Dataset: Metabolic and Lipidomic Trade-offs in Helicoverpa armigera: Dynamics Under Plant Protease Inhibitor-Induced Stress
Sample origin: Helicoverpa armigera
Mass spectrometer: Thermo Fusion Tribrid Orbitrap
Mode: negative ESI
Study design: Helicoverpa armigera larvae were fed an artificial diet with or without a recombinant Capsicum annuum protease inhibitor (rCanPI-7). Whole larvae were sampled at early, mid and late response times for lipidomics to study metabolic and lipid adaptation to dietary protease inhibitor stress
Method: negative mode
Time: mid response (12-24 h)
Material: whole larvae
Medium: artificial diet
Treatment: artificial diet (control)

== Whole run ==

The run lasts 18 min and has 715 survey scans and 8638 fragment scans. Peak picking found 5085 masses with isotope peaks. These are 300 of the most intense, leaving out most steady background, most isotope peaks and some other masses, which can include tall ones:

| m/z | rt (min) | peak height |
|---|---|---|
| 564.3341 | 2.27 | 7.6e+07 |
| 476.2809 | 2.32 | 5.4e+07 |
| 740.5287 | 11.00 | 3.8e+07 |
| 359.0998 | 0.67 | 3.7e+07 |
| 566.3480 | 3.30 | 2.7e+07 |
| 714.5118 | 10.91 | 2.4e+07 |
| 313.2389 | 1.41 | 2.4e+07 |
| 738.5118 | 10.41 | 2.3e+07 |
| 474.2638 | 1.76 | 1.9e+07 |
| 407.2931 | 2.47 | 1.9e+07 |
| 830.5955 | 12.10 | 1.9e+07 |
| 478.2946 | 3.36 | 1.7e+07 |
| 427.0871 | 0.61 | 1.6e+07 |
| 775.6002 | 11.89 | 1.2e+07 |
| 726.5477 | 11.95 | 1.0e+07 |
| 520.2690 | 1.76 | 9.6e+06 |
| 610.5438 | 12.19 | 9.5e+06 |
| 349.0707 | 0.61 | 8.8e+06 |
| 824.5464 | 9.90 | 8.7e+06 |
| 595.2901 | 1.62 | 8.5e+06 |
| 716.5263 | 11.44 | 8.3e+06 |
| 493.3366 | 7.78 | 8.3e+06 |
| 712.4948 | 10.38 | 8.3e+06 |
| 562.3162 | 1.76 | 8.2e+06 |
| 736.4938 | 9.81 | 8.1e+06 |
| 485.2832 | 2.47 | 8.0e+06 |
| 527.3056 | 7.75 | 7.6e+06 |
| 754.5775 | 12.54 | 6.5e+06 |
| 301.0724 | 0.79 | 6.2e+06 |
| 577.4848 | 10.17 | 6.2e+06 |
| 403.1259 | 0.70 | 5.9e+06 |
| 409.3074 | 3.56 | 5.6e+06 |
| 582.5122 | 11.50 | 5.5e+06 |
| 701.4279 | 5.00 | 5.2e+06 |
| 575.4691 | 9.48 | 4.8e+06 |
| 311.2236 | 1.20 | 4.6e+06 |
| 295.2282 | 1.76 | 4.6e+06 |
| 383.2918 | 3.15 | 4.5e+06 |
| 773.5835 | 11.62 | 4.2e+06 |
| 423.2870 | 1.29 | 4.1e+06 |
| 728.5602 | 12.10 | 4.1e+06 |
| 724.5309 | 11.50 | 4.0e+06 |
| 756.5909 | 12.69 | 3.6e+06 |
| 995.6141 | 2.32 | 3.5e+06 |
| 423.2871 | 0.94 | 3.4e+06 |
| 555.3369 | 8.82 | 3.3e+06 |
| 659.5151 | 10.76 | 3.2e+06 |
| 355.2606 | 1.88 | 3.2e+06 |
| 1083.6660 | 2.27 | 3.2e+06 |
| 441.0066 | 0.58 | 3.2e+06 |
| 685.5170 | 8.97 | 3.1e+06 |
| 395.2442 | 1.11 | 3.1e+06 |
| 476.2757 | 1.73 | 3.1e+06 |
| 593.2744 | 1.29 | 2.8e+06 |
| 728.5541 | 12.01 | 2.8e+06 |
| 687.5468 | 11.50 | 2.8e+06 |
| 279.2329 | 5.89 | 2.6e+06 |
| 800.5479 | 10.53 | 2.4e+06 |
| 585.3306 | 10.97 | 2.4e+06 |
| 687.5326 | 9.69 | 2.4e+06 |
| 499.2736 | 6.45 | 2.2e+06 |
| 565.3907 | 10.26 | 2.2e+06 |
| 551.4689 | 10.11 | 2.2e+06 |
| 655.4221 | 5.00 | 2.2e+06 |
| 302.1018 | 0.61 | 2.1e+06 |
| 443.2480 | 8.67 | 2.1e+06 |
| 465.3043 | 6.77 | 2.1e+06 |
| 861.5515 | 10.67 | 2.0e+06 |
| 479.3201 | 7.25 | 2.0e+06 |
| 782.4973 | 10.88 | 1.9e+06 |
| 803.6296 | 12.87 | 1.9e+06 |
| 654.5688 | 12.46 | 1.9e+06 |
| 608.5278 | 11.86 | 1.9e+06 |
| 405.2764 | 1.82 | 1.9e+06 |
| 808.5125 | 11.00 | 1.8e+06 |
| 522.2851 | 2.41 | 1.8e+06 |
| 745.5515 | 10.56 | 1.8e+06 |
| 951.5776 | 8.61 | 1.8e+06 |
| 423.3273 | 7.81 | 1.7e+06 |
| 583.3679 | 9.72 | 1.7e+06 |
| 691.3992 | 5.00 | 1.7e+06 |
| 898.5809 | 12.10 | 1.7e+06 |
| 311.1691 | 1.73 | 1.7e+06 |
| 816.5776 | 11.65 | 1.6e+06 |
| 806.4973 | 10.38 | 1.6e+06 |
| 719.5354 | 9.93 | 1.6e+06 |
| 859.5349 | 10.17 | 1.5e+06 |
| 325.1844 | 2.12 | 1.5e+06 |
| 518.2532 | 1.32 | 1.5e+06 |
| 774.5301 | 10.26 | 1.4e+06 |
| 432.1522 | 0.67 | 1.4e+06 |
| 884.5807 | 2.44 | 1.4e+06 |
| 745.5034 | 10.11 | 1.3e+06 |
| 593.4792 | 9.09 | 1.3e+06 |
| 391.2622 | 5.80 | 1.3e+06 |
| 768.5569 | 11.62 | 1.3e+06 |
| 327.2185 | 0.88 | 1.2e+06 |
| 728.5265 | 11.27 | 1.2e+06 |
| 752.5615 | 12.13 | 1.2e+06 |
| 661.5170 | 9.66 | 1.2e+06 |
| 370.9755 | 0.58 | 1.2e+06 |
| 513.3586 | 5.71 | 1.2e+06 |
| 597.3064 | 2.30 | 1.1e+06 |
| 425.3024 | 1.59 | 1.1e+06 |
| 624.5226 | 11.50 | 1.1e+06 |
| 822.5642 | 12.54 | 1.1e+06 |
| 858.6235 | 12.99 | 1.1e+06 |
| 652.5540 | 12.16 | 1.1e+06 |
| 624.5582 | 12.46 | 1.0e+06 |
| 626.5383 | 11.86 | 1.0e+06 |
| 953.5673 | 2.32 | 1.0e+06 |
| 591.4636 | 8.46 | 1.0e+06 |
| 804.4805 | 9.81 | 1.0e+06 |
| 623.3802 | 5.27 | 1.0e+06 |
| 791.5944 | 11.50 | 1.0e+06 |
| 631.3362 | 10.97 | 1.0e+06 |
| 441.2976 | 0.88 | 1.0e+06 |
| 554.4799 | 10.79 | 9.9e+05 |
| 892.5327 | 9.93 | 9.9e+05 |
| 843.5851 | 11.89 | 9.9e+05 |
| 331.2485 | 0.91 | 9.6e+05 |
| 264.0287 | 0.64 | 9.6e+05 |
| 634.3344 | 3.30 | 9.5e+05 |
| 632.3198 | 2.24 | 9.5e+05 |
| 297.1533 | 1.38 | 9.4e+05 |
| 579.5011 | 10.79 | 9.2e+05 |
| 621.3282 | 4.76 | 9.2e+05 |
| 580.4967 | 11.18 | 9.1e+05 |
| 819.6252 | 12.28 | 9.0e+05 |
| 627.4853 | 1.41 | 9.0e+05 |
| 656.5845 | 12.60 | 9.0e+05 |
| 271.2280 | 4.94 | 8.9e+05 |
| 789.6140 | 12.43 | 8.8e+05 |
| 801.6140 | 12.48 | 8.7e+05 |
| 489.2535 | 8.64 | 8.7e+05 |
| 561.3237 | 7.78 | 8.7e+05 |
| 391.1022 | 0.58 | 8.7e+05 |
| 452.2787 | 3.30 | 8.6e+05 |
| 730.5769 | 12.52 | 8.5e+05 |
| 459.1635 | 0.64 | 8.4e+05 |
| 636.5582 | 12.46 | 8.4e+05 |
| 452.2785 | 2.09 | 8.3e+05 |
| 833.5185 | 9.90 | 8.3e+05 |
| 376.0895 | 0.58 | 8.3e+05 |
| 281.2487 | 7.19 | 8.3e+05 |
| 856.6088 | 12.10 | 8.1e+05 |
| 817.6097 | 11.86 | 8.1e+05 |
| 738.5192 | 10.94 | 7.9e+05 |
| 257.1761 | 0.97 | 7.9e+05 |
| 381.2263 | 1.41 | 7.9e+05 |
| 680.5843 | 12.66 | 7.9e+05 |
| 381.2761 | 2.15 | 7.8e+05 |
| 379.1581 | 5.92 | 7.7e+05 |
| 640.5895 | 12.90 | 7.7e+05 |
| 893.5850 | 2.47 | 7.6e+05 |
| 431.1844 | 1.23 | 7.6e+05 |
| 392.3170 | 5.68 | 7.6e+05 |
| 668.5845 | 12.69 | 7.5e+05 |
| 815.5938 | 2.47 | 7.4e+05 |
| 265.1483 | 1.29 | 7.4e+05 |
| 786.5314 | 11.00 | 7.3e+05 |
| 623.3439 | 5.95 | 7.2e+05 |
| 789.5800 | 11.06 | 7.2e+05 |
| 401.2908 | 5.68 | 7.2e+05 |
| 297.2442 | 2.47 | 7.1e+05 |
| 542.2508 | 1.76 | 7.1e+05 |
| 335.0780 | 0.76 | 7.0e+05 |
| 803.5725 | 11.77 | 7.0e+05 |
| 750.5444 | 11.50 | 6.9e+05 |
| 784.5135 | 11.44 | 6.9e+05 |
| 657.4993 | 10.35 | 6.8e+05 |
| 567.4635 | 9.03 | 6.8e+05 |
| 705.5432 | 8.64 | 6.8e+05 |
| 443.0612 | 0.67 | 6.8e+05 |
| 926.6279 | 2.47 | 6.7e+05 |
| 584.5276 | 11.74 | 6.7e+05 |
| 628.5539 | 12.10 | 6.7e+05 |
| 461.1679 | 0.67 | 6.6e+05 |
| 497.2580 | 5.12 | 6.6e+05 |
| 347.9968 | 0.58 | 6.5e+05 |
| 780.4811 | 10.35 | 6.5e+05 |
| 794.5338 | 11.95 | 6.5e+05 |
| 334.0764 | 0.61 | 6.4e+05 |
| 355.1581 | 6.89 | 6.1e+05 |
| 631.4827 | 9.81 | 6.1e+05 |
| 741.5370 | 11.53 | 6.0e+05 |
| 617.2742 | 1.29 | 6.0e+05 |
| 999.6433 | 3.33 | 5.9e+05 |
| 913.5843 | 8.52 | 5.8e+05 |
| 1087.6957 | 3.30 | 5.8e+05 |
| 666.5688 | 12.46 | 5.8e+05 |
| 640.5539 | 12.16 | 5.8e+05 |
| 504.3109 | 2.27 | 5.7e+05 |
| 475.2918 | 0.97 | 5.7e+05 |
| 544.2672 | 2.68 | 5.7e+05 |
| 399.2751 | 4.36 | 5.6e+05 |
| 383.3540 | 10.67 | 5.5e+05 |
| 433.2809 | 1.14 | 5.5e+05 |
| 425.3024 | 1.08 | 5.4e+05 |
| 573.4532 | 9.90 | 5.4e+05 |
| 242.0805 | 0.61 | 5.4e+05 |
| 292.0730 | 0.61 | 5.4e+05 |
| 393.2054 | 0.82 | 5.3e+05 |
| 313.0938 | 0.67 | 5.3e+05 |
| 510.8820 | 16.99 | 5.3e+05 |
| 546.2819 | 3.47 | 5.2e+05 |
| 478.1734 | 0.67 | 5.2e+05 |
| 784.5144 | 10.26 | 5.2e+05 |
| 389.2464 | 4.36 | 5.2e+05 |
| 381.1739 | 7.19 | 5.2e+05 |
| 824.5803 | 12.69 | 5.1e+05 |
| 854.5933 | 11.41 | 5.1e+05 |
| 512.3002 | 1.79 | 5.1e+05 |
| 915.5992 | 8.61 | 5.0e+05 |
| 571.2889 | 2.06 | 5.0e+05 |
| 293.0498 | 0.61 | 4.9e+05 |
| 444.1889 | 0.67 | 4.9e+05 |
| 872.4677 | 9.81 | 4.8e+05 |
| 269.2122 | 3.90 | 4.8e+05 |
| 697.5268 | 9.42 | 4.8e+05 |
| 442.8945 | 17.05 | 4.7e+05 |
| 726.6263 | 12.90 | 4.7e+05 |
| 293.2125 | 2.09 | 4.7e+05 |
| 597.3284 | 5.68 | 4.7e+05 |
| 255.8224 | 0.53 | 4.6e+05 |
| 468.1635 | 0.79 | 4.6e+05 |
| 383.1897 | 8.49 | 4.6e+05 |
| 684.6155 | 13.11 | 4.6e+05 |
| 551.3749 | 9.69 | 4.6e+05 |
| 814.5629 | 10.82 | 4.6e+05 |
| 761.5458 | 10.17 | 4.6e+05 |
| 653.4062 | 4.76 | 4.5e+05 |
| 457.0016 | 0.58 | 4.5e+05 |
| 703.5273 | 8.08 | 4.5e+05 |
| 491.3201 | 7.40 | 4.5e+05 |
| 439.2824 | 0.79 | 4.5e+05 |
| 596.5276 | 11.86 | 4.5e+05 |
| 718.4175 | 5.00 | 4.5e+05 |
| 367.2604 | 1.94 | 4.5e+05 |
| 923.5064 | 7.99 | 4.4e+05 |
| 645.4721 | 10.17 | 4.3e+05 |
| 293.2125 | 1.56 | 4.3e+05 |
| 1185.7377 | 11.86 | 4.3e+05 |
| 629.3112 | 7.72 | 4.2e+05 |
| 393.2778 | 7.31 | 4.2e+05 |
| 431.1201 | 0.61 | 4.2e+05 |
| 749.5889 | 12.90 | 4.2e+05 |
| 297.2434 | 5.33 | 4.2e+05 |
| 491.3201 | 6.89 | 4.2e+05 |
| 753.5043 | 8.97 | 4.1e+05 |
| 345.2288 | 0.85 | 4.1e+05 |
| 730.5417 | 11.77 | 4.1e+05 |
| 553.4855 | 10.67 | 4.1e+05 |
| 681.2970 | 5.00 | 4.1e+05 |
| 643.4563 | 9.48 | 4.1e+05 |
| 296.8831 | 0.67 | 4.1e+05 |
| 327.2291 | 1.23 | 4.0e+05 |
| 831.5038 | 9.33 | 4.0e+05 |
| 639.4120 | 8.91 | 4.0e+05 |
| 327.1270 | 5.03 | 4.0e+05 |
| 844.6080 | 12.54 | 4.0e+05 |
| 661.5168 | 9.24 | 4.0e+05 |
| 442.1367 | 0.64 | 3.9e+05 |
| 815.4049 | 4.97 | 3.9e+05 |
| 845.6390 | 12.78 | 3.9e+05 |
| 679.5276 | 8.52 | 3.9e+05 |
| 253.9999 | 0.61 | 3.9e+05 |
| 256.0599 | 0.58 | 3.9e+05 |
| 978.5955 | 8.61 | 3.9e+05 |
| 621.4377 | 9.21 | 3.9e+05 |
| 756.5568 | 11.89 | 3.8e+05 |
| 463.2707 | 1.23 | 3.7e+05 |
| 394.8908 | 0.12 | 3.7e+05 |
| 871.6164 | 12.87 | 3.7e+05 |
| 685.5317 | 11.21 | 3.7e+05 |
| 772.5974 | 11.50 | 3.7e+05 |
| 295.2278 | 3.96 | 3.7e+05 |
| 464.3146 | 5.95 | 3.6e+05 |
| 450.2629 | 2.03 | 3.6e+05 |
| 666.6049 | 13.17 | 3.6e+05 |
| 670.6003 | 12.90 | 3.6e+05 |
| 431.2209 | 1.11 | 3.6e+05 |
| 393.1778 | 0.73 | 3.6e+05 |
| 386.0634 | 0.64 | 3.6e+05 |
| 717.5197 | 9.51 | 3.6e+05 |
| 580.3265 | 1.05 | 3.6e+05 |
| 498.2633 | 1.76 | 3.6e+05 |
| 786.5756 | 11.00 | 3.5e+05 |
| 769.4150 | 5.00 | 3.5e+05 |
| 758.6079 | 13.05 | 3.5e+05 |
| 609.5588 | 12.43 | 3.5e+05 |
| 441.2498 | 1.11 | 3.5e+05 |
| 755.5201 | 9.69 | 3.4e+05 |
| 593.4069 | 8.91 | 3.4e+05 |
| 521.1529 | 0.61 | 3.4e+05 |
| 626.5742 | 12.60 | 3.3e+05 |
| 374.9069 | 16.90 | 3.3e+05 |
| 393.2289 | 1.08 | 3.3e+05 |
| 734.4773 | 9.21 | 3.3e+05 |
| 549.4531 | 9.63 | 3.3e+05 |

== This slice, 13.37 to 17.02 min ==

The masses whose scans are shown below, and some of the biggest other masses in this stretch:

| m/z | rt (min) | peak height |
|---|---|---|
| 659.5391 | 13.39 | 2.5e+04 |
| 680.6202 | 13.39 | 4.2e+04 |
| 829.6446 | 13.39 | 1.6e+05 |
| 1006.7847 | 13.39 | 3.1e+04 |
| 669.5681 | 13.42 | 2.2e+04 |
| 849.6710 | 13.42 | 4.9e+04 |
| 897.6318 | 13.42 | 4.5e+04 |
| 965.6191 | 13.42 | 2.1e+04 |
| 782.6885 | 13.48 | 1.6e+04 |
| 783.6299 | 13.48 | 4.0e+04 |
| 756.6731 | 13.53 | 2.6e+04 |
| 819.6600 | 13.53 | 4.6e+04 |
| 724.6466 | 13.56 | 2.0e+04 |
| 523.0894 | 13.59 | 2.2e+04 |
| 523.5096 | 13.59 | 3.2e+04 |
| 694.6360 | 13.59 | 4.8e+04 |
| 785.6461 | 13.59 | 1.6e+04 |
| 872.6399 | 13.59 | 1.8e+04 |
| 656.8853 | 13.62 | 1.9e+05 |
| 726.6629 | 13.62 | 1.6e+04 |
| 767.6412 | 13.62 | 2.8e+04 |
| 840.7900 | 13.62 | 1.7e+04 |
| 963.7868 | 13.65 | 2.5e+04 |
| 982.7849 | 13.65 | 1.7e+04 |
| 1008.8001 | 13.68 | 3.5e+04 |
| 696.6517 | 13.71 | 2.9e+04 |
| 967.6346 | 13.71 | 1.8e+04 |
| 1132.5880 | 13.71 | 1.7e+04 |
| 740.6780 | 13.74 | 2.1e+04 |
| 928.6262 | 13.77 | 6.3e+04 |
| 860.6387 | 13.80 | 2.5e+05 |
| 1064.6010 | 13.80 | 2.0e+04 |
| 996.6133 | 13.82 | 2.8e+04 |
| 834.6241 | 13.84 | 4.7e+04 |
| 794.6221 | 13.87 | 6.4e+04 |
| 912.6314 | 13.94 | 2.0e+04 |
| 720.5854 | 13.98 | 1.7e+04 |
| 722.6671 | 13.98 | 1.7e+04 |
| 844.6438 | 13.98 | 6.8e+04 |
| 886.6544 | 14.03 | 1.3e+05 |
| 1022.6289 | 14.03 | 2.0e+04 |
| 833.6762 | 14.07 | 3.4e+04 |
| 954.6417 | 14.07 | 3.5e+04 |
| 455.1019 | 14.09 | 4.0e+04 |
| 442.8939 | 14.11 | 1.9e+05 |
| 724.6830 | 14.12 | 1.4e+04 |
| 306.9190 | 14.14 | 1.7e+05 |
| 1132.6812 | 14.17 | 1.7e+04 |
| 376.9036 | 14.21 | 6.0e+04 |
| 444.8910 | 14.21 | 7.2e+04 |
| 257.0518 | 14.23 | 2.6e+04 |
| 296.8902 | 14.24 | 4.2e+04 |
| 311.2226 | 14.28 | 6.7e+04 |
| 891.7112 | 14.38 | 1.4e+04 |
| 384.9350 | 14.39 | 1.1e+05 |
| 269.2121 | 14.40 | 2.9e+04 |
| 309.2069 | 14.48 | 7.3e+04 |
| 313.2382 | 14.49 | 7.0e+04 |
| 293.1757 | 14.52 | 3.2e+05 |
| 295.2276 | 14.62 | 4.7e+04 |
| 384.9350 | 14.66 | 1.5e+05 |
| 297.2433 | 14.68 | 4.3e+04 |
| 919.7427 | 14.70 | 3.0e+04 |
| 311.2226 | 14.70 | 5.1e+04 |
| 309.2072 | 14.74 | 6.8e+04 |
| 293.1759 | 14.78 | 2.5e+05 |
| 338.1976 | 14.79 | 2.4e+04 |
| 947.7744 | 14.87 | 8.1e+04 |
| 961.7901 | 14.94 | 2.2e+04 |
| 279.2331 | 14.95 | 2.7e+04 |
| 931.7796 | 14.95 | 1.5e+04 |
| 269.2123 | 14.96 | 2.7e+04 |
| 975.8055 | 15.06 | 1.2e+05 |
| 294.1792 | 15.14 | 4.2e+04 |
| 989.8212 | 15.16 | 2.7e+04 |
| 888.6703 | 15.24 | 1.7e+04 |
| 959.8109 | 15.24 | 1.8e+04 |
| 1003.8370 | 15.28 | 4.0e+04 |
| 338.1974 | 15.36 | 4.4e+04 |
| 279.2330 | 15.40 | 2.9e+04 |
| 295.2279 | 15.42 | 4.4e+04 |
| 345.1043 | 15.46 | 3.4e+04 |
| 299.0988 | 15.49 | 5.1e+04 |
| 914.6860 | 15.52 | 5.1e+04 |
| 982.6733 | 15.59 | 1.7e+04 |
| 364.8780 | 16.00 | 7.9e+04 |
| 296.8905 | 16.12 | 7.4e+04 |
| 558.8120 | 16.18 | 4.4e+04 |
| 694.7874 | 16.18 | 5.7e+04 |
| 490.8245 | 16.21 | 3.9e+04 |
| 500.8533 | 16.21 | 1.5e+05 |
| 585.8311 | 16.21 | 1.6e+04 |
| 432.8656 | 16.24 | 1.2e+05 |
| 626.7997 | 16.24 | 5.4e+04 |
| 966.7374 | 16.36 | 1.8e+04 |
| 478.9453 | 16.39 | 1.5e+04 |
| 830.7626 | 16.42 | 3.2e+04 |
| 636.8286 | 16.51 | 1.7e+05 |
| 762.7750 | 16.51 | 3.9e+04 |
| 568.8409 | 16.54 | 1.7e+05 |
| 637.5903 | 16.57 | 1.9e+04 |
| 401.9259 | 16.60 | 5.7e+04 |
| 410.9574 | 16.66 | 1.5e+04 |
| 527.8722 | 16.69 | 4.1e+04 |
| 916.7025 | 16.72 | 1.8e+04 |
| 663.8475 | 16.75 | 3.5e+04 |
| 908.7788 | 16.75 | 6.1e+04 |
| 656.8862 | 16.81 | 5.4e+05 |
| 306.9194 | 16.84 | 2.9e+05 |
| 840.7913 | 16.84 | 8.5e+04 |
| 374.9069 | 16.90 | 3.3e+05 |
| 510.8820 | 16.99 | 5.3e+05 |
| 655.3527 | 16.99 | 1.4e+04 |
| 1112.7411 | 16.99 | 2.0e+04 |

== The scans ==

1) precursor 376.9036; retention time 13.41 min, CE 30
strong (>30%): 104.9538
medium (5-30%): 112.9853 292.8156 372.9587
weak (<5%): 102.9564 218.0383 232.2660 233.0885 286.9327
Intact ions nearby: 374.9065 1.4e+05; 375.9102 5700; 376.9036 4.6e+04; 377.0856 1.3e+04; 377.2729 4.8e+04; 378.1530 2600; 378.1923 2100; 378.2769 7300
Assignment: Likely inorganic or metal-containing ion. Estimated probability 0.80. The spectrum may be mixed.

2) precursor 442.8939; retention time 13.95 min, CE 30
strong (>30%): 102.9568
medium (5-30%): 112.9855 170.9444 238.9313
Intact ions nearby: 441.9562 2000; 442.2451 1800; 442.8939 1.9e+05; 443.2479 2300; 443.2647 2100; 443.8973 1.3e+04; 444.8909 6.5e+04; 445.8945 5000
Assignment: Likely inorganic or metal-containing ion. Estimated probability 0.80.

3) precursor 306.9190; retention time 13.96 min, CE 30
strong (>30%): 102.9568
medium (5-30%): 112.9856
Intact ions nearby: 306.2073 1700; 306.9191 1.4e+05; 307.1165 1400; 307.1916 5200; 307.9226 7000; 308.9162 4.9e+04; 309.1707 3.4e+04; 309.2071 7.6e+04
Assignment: Likely inorganic or metal-containing ion. Estimated probability 0.65.

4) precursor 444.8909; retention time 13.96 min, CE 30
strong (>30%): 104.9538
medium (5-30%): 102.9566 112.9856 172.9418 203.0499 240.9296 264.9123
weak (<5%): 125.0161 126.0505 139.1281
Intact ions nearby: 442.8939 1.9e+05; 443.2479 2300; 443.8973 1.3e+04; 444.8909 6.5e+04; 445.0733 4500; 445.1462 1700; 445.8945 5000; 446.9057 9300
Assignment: Likely inorganic or metal-containing ion. Estimated probability 0.80.

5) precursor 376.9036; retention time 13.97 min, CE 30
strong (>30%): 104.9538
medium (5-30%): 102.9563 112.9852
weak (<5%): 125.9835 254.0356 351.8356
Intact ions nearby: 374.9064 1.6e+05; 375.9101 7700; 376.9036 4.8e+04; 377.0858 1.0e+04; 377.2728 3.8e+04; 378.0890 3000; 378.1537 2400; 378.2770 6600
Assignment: Likely inorganic or metal-containing ion. Estimated probability 0.80. The spectrum may be mixed.

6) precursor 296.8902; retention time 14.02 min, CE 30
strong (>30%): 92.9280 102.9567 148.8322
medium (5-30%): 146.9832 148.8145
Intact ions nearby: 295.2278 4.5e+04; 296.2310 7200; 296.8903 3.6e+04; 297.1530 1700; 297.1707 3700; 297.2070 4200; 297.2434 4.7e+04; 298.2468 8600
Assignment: Likely inorganic or metal-containing ion. Estimated probability 0.80. The spectrum may be mixed.

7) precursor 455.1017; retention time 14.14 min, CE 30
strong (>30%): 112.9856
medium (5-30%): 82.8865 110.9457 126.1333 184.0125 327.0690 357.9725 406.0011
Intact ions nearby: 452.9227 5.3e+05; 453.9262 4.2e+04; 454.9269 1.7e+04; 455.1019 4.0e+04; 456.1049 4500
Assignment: Candidate ion formulas, none certain: C12H27N2O12S2- 0.17. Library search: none.

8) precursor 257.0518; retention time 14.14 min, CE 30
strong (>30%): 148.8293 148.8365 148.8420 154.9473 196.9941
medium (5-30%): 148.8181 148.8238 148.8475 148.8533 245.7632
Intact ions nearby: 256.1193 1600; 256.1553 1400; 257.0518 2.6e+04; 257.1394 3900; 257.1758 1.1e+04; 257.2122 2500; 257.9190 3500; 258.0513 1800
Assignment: Likely inorganic or metal-containing ion. Estimated probability 0.80.

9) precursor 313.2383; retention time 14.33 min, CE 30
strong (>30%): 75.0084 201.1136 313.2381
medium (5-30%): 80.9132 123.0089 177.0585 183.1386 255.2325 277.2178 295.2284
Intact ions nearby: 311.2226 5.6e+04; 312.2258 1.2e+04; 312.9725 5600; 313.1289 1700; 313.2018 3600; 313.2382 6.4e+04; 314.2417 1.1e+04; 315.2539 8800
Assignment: Composition C18H33O4-; not identified further. Estimated probability 0.95.
Peak formulas, by exact mass:
  m/z 313.2381 precursor
  m/z 295.2284 C18H31O3-
  m/z 277.2178 C18H29O2-
  m/z 255.2325 C16H31O2-
  m/z 201.1136 C10H17O4-
  m/z 183.1386 C11H19O2-
  m/z 75.0084 C2H3O3-

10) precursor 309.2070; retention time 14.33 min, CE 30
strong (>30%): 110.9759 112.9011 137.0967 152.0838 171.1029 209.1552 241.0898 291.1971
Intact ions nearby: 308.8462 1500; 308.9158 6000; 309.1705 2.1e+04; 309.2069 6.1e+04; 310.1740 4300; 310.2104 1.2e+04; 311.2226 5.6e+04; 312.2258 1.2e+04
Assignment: Composition C18H29O4-; not identified further. Estimated probability 1.00.
Peak formulas, by exact mass:
  m/z 291.1971 C18H27O3-
  m/z 209.1552 C13H21O2-
  m/z 171.1029 C9H15O3-
  m/z 152.0838 C9H12O2-•
  m/z 137.0967 C9H13O-

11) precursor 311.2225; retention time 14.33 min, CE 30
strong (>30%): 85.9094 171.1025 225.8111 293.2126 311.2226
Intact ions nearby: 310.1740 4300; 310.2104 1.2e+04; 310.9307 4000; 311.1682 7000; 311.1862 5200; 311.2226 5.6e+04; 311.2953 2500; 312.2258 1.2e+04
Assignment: Composition C18H31O4-; not identified further. Estimated probability 1.00.
Peak formulas, by exact mass:
  m/z 311.2226 precursor
  m/z 293.2126 C18H29O3-
  m/z 171.1025 C9H15O3-

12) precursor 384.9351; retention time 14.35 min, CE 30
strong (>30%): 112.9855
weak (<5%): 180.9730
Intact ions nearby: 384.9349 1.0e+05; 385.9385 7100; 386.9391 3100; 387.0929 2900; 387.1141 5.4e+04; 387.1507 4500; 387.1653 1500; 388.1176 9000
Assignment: Likely salt cluster ion: C6O6F9Na2-. Estimated probability 0.96.

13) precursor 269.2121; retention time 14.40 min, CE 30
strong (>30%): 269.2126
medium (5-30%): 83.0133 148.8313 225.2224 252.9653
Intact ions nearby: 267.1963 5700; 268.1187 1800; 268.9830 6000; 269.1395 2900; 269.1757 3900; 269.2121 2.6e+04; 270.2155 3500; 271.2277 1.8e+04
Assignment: Composition C16H29O3-; not identified further. Estimated probability 0.92.
Peak formulas, by exact mass:
  m/z 269.2126 precursor
  m/z 225.2224 C15H29O-
  m/z 83.0133 C4H3O2-

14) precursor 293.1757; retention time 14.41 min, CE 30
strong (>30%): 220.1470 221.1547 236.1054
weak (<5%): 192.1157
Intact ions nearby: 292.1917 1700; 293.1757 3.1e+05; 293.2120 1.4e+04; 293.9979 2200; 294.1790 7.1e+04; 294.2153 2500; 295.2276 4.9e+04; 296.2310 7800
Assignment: The ion is best explained as C17H25O4-.
Peak formulas, by exact mass:
  m/z 236.1054 C13H16O4-•
  m/z 221.1547 C14H21O2-
  m/z 220.1470 C14H20O2-•

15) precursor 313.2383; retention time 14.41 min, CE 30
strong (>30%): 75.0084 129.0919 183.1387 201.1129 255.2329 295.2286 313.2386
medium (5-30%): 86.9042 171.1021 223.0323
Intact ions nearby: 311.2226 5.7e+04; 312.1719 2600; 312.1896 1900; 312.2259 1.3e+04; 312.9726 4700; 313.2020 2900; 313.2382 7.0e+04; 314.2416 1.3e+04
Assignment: Composition C18H33O4-; not identified further. Estimated probability 1.00. Class: Fatty Acyls.
Peak formulas, by exact mass:
  m/z 313.2386 precursor
  m/z 295.2286 C18H31O3-
  m/z 255.2329 C16H31O2-
  m/z 201.1129 C10H17O4-
  m/z 183.1387 C11H19O2-
  m/z 171.1021 C9H15O3-
  m/z 129.0919 C7H13O2-
  m/z 75.0084 C2H3O3-

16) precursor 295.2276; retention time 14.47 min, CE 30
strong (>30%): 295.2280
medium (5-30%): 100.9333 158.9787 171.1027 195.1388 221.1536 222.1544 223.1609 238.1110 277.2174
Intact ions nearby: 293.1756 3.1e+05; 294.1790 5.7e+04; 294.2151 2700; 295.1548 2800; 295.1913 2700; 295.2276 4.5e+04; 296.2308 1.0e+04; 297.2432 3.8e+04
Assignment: Composition C18H31O3-; not identified further.

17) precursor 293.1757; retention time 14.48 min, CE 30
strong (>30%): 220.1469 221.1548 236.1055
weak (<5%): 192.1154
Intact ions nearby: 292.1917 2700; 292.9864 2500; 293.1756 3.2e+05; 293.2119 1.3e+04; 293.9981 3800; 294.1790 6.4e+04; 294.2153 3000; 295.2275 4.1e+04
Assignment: Level 4: C17H25O4-.
Peak formulas, by exact mass:
  m/z 236.1055 C13H16O4-•
  m/z 221.1548 C14H21O2-
  m/z 220.1469 C14H20O2-•

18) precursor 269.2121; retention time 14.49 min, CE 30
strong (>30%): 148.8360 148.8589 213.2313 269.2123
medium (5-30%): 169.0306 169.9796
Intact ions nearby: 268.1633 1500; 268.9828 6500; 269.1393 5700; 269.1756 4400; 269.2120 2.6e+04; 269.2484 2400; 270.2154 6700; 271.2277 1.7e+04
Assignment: Composition C16H29O3-; not identified further. This scan alone may not settle the call. Some main peaks are unassigned, so the spectrum may be mixed.

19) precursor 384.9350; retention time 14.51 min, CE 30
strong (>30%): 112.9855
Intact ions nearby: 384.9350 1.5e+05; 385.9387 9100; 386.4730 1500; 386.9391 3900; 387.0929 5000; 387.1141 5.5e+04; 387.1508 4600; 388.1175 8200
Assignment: Likely salt cluster ion: C6O6F9Na2-. Estimated probability 0.87.

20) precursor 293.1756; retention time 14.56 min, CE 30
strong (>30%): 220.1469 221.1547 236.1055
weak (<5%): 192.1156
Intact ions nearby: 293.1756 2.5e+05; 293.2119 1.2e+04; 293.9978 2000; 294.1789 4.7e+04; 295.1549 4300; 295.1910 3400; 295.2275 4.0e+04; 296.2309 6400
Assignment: The ion is best explained as C17H25O4-.
Peak formulas, by exact mass:
  m/z 236.1055 C13H16O4-•
  m/z 221.1547 C14H21O2-
  m/z 220.1469 C14H20O2-•

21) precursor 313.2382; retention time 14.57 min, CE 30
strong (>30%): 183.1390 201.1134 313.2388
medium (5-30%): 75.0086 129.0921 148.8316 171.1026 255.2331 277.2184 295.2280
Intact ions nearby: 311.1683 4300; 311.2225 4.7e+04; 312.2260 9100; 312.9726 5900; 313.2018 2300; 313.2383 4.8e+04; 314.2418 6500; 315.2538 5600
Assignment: Composition C18H33O4-; not identified further. Estimated probability 1.00. Class: Fatty Acyls.
Peak formulas, by exact mass:
  m/z 313.2388 precursor
  m/z 295.2280 C18H31O3-
  m/z 277.2184 C18H29O2-
  m/z 255.2331 C16H31O2-
  m/z 201.1134 C10H17O4-
  m/z 183.1390 C11H19O2-
  m/z 171.1026 C9H15O3-
  m/z 129.0921 C7H13O2-
  m/z 75.0086 C2H3O3-

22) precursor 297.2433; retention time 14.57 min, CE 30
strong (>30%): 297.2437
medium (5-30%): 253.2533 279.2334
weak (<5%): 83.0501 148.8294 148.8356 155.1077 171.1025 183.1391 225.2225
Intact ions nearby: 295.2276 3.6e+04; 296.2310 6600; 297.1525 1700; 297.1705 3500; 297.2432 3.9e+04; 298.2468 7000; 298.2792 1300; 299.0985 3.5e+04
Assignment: Composition C18H33O3-; not identified further. Estimated probability 1.00. Class: Fatty Acyls.
Peak formulas, by exact mass:
  m/z 297.2437 precursor
  m/z 279.2334 C18H31O2-
  m/z 253.2533 C17H33O-
  m/z 225.2225 C15H29O-
  m/z 183.1391 C11H19O2-
  m/z 171.1025 C9H15O3-
  m/z 155.1077 C9H15O2-
  m/z 83.0501 C5H7O-

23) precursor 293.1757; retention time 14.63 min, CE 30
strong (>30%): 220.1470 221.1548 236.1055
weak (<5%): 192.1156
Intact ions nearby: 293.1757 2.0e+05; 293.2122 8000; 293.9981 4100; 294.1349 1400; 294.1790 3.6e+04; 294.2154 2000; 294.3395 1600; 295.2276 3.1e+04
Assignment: Level 4: C17H25O4-.
Peak formulas, by exact mass:
  m/z 236.1055 C13H16O4-•
  m/z 221.1548 C14H21O2-
  m/z 220.1470 C14H20O2-•

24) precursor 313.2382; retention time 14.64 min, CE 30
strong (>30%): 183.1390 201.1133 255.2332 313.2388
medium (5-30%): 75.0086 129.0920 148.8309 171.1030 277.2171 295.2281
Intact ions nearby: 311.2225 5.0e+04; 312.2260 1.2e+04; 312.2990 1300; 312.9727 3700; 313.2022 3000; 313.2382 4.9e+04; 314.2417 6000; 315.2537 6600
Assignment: Composition C18H33O4-; not identified further. Estimated probability 1.00. Class: Fatty Acyls.
Peak formulas, by exact mass:
  m/z 313.2388 precursor
  m/z 295.2281 C18H31O3-
  m/z 277.2171 C18H29O2-
  m/z 255.2332 C16H31O2-
  m/z 201.1133 C10H17O4-
  m/z 183.1390 C11H19O2-
  m/z 171.1030 C9H15O3-
  m/z 129.0920 C7H13O2-
  m/z 75.0086 C2H3O3-

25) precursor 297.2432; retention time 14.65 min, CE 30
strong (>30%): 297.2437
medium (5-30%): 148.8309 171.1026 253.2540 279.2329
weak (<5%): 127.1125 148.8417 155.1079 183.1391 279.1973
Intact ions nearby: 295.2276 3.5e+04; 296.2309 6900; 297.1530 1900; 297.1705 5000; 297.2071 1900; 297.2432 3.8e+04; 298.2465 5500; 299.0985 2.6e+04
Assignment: Composition C18H33O3-; not identified further. Estimated probability 1.00. Class: Fatty Acyls.
Peak formulas, by exact mass:
  m/z 297.2437 precursor
  m/z 279.2329 C18H31O2-
  m/z 253.2540 C17H33O-
  m/z 183.1391 C11H19O2-
  m/z 171.1026 C9H15O3-
  m/z 155.1079 C9H15O2-
  m/z 127.1125 C8H15O-

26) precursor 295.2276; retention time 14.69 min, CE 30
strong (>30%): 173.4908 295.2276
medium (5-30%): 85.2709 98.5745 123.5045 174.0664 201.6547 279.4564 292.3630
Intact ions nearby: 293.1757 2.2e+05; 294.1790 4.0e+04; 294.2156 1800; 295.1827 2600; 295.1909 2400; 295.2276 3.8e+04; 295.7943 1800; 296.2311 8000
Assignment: Composition C18H31O3-; not identified further. This scan alone may not settle the call. Some main peaks are unassigned, so the spectrum may be mixed.

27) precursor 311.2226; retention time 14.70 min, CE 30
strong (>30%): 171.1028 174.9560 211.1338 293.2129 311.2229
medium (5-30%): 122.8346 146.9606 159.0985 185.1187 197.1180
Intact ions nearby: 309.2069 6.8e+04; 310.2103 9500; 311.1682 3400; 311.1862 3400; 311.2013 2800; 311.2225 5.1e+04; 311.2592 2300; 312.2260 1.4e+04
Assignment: Composition C18H31O4-; not identified further. Estimated probability 1.00. Class: Fatty Acyls.
Peak formulas, by exact mass:
  m/z 311.2229 precursor
  m/z 293.2129 C18H29O3-
  m/z 211.1338 C12H19O3-
  m/z 197.1180 C11H17O3-
  m/z 185.1187 C10H17O3-
  m/z 171.1028 C9H15O3-

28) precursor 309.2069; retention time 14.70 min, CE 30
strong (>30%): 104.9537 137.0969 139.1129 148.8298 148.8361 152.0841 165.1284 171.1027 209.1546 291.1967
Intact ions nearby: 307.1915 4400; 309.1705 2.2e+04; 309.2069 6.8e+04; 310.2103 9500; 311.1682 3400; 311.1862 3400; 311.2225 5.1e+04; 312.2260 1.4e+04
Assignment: Composition C18H29O4-; not identified further. Estimated probability 0.97.
Peak formulas, by exact mass:
  m/z 291.1967 C18H27O3-
  m/z 209.1546 C13H21O2-
  m/z 171.1027 C9H15O3-
  m/z 165.1284 C11H17O-
  m/z 152.0841 C9H12O2-•
  m/z 139.1129 C9H15O-
  m/z 137.0969 C9H13O-

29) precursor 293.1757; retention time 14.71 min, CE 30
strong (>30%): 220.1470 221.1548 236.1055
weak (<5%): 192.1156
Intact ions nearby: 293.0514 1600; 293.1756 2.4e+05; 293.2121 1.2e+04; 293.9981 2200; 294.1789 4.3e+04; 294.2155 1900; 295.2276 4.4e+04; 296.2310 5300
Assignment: Formula only (level 4): ion C17H25O4-; adduct uncertain.
Peak formulas, by exact mass:
  m/z 236.1055 C13H16O4-•
  m/z 221.1548 C14H21O2-
  m/z 220.1470 C14H20O2-•

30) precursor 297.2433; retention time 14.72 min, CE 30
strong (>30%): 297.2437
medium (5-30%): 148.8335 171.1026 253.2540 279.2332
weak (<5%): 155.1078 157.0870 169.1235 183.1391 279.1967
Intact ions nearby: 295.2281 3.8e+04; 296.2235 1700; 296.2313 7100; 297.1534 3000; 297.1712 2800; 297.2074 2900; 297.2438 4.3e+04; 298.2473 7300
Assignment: Composition C18H33O3-; not identified further. Estimated probability 1.00. Class: Fatty Acyls.
Peak formulas, by exact mass:
  m/z 297.2437 precursor
  m/z 279.2332 C18H31O2-
  m/z 253.2540 C17H33O-
  m/z 183.1391 C11H19O2-
  m/z 171.1026 C9H15O3-
  m/z 169.1235 C10H17O2-
  m/z 157.0870 C8H13O3-
  m/z 155.1078 C9H15O2-

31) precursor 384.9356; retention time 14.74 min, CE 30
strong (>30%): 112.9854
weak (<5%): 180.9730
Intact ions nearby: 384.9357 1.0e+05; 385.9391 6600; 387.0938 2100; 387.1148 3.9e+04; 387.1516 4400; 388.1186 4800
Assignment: Likely inorganic or metal-containing ion. Estimated probability 0.80.

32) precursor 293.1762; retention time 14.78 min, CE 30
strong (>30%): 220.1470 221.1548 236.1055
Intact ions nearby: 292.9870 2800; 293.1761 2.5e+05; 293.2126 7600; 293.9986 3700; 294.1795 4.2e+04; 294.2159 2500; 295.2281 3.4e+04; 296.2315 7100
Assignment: Precursor ion composition C17H25O4-; no structure assigned.
Peak formulas, by exact mass:
  m/z 236.1055 C13H16O4-•
  m/z 221.1548 C14H21O2-
  m/z 220.1470 C14H20O2-•

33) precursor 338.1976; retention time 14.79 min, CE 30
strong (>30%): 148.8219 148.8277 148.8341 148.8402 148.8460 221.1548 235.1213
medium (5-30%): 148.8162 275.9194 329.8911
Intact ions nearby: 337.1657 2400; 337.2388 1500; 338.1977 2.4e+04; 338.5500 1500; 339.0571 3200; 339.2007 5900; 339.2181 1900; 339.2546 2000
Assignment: Ion formula probably C18H28NO5-. This scan alone may not settle the call. Some main peaks are unassigned, so the spectrum may be mixed.

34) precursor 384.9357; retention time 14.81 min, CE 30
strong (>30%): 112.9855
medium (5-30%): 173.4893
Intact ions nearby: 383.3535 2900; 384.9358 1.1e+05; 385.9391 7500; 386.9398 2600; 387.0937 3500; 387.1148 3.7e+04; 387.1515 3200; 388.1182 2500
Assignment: Likely salt cluster ion: C6O6F9Na2-. Estimated probability 0.96.

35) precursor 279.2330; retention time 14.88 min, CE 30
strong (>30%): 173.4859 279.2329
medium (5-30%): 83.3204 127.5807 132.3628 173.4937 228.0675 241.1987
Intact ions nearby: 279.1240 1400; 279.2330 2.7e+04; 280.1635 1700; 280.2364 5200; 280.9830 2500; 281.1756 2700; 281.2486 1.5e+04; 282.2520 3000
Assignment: Ion formula probably C18H31O2-. This scan alone may not settle the call. Some main peaks are unassigned, so the spectrum may be mixed.

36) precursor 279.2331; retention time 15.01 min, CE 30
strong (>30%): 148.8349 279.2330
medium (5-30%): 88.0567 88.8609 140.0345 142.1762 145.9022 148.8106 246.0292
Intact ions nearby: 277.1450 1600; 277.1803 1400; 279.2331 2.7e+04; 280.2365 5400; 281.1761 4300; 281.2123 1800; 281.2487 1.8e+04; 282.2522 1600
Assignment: Likely inorganic or metal-containing ion. Estimated probability 0.80.

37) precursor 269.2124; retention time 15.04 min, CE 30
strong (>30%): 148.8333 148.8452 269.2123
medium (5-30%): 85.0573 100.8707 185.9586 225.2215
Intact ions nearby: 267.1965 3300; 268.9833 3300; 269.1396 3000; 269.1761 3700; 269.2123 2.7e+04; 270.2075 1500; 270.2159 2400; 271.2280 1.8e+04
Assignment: Likely inorganic or metal-containing ion. Estimated probability 0.80.

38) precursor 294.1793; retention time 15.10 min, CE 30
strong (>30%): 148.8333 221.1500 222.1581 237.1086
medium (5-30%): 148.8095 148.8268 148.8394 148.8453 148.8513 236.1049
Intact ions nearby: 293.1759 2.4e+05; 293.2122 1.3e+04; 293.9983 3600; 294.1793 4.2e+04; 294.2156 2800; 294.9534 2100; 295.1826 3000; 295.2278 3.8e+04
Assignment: Composition C17H25O4-; not identified further. What was isolated is the M+1 isotope of that ion.

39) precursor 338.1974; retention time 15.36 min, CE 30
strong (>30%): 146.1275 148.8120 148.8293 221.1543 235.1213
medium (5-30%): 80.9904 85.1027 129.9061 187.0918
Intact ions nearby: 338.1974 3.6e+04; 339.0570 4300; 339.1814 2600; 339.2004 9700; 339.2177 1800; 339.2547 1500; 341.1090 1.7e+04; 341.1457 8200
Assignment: Ion formula probably C18H28NO5-. This scan alone may not settle the call. Some main peaks are unassigned, so the spectrum may be mixed.

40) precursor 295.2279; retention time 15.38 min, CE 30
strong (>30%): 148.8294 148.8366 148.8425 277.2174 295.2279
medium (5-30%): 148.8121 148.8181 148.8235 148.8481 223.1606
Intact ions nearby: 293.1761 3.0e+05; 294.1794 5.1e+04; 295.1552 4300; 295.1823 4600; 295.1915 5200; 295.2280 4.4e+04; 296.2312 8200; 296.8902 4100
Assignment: Composition C18H31O3-; not identified further. This scan alone may not settle the call. Some main peaks are unassigned, so the spectrum may be mixed.

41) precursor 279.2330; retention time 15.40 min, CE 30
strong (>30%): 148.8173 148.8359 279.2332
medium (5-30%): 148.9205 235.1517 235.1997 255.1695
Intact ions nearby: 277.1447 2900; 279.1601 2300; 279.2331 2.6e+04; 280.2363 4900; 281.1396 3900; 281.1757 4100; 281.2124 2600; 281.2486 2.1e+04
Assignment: Composition C18H31O2-; not identified further. Possibly formed in the source. Some main peaks are unassigned, so the spectrum may be mixed.

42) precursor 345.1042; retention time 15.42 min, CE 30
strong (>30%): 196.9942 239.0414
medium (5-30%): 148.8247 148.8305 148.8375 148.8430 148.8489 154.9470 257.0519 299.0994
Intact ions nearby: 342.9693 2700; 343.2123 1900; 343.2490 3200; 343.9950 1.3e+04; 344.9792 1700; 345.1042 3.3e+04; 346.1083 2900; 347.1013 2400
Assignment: Ion formula probably C11H21O12-. Another ion of the same compound would help confirm this. Estimated probability 0.72.
Peak formulas, by exact mass:
  m/z 299.0994 C10H19O10-
  m/z 257.0519 C7H13O10-
  m/z 239.0414 C7H11O9-

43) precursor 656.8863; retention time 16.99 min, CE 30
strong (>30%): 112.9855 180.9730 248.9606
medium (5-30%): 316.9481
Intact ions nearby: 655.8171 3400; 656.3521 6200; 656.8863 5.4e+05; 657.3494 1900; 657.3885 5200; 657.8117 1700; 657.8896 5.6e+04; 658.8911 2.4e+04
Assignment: Likely inorganic or metal-containing ion. Estimated probability 0.80.

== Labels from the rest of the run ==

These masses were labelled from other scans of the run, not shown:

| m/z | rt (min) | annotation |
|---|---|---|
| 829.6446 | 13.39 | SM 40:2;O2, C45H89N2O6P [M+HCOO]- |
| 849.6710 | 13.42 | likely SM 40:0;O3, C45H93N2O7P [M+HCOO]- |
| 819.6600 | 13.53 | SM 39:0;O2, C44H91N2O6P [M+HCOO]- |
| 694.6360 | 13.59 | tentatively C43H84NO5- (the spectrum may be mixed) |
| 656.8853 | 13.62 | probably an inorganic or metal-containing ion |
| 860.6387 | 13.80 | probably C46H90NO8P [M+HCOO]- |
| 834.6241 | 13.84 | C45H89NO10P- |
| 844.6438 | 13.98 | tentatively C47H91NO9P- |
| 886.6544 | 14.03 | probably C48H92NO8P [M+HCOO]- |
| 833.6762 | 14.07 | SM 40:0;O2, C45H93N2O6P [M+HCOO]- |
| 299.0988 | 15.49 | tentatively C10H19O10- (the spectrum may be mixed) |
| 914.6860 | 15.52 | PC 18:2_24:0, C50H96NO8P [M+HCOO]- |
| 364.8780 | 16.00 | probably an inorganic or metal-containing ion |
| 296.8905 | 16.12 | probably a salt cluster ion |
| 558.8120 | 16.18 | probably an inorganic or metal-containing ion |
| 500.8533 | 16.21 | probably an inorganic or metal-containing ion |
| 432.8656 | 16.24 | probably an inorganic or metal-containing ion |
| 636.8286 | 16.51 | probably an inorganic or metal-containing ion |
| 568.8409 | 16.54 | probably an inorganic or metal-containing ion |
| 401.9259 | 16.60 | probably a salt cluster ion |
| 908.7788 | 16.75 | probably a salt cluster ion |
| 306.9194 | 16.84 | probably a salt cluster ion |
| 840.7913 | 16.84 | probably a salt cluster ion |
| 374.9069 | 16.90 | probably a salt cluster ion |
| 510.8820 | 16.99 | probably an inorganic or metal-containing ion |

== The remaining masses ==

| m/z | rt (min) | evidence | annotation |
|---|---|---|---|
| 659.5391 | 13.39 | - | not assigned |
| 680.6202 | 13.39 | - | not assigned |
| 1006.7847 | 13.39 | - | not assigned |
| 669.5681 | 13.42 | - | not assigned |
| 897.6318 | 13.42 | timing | probably [M+HCOO+HCOONa]- of the molecule that gives 829.6446 (SM 40:2;O2) |
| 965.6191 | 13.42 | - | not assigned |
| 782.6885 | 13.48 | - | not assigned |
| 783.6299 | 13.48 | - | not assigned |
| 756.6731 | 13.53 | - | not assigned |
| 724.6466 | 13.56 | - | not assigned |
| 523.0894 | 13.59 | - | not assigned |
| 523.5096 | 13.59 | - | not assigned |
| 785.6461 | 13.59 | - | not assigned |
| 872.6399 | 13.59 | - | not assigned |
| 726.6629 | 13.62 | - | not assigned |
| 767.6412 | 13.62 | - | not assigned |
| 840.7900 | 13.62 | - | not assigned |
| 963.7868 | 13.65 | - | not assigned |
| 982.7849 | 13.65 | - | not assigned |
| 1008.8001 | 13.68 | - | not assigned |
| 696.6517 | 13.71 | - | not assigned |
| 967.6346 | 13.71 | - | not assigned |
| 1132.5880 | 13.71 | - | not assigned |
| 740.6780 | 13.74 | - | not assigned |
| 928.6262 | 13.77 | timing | probably [M+HCOO+HCOONa]- of the molecule that gives 860.6387 (C46H90NO8P) |
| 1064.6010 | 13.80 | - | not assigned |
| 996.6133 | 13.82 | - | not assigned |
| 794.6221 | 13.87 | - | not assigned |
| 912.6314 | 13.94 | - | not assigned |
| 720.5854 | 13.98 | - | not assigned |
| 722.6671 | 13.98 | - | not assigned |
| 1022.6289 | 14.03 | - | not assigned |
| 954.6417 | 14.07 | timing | probably [M+HCOO+HCOONa]- of the molecule that gives 886.6544 (C48H92NO8P) |
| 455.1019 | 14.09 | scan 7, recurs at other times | not assigned (perhaps background, or a peak's tail) |
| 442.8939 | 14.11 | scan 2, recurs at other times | probably an inorganic or metal-containing ion (perhaps background, or a peak's tail) |
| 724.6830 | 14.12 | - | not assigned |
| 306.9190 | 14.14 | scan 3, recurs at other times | probably an inorganic or metal-containing ion (perhaps background, or a peak's tail) |
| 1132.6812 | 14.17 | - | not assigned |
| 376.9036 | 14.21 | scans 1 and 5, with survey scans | probably an isotope peak of 374.9064 |
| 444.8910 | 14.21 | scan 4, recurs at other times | probably an inorganic or metal-containing ion (perhaps background, or a peak's tail) |
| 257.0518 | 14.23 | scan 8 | probably an inorganic or metal-containing ion |
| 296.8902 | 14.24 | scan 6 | probably an inorganic or metal-containing ion |
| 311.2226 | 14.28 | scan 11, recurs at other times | C18H31O4- (perhaps background, or a peak's tail) |
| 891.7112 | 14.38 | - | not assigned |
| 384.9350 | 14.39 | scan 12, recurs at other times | probably a salt cluster ion (perhaps background, or a peak's tail) |
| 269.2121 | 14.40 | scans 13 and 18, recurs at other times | C16H29O3- (perhaps background, or a peak's tail) |
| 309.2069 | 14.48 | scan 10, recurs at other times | C18H29O4- (perhaps background, or a peak's tail) |
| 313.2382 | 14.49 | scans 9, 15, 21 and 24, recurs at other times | C18H33O4- (perhaps background, or a peak's tail) |
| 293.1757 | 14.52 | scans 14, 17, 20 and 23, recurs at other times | C17H25O4- (perhaps background, or a peak's tail) |
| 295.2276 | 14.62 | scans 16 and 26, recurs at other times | probably C18H31O3- (perhaps background, or a peak's tail) |
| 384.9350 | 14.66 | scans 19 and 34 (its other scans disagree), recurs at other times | probably a salt cluster ion (perhaps background, or a peak's tail) |
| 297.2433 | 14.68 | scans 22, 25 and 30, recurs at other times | C18H33O3- (perhaps background, or a peak's tail) |
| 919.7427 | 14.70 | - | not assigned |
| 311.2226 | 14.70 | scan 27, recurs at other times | C18H31O4- (perhaps background, or a peak's tail) |
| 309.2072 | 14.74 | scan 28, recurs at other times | C18H29O4- (perhaps background, or a peak's tail) |
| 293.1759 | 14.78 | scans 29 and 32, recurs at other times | C17H25O4- (perhaps background, or a peak's tail) |
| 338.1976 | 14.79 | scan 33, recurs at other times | tentatively C18H28NO5- (the spectrum may be mixed) (perhaps background, or a peak's tail) |
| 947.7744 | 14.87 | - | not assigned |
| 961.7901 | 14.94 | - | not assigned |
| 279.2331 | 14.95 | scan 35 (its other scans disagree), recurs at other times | tentatively C18H31O2- (the spectrum may be mixed) (perhaps background, or a peak's tail) |
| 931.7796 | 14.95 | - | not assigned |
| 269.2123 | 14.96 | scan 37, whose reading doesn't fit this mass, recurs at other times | not assigned (perhaps background, or a peak's tail) |
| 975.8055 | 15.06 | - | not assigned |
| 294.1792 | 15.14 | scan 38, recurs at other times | perhaps an isotope peak of C17H25O4- (perhaps background, or a peak's tail) |
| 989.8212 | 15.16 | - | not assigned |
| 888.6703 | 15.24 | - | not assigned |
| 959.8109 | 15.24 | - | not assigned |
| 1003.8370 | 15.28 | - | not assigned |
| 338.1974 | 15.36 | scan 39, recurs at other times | tentatively C18H28NO5- (the spectrum may be mixed) (perhaps background, or a peak's tail) |
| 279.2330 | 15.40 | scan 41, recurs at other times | probably C18H31O2- (the spectrum may be mixed) (perhaps background, or a peak's tail) |
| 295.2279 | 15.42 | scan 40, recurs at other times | probably C18H31O3- (the spectrum may be mixed) (perhaps background, or a peak's tail) |
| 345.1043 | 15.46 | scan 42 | tentatively C11H21O12- |
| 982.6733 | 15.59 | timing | probably [M+HCOO+HCOONa]- of the molecule that gives 914.6860 (PC 18:2_24:0) |
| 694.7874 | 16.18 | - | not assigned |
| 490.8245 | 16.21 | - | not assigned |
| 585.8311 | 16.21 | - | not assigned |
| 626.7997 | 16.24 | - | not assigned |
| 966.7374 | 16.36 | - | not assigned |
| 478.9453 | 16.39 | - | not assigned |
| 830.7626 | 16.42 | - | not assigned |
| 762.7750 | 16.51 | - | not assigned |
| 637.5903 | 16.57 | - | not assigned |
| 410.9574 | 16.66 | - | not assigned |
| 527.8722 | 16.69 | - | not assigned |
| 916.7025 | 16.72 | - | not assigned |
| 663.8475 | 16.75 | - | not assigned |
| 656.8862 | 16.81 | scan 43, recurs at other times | probably an inorganic or metal-containing ion (perhaps background, or a peak's tail) |
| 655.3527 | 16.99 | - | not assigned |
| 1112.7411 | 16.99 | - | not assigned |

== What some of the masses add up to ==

- At 13.39 min, 2 masses probably come from one molecule, SM 40:2;O2 (C45H89N2O6P): 829.6446 [M+HCOO]- and 897.6318 [M+HCOO+HCOONa]-.
- At 13.80 min, 2 masses probably come from one molecule, C46H90NO8P: 860.6387 [M+HCOO]- and 928.6262 [M+HCOO+HCOONa]-.
- At 14.03 min, 2 masses probably come from one molecule, C48H92NO8P: 886.6544 [M+HCOO]- and 954.6417 [M+HCOO+HCOONa]-.
- At 15.52 min, 2 masses probably come from one molecule, PC 18:2_24:0 (C50H96NO8P): 914.6860 [M+HCOO]- and 982.6733 [M+HCOO+HCOONa]-.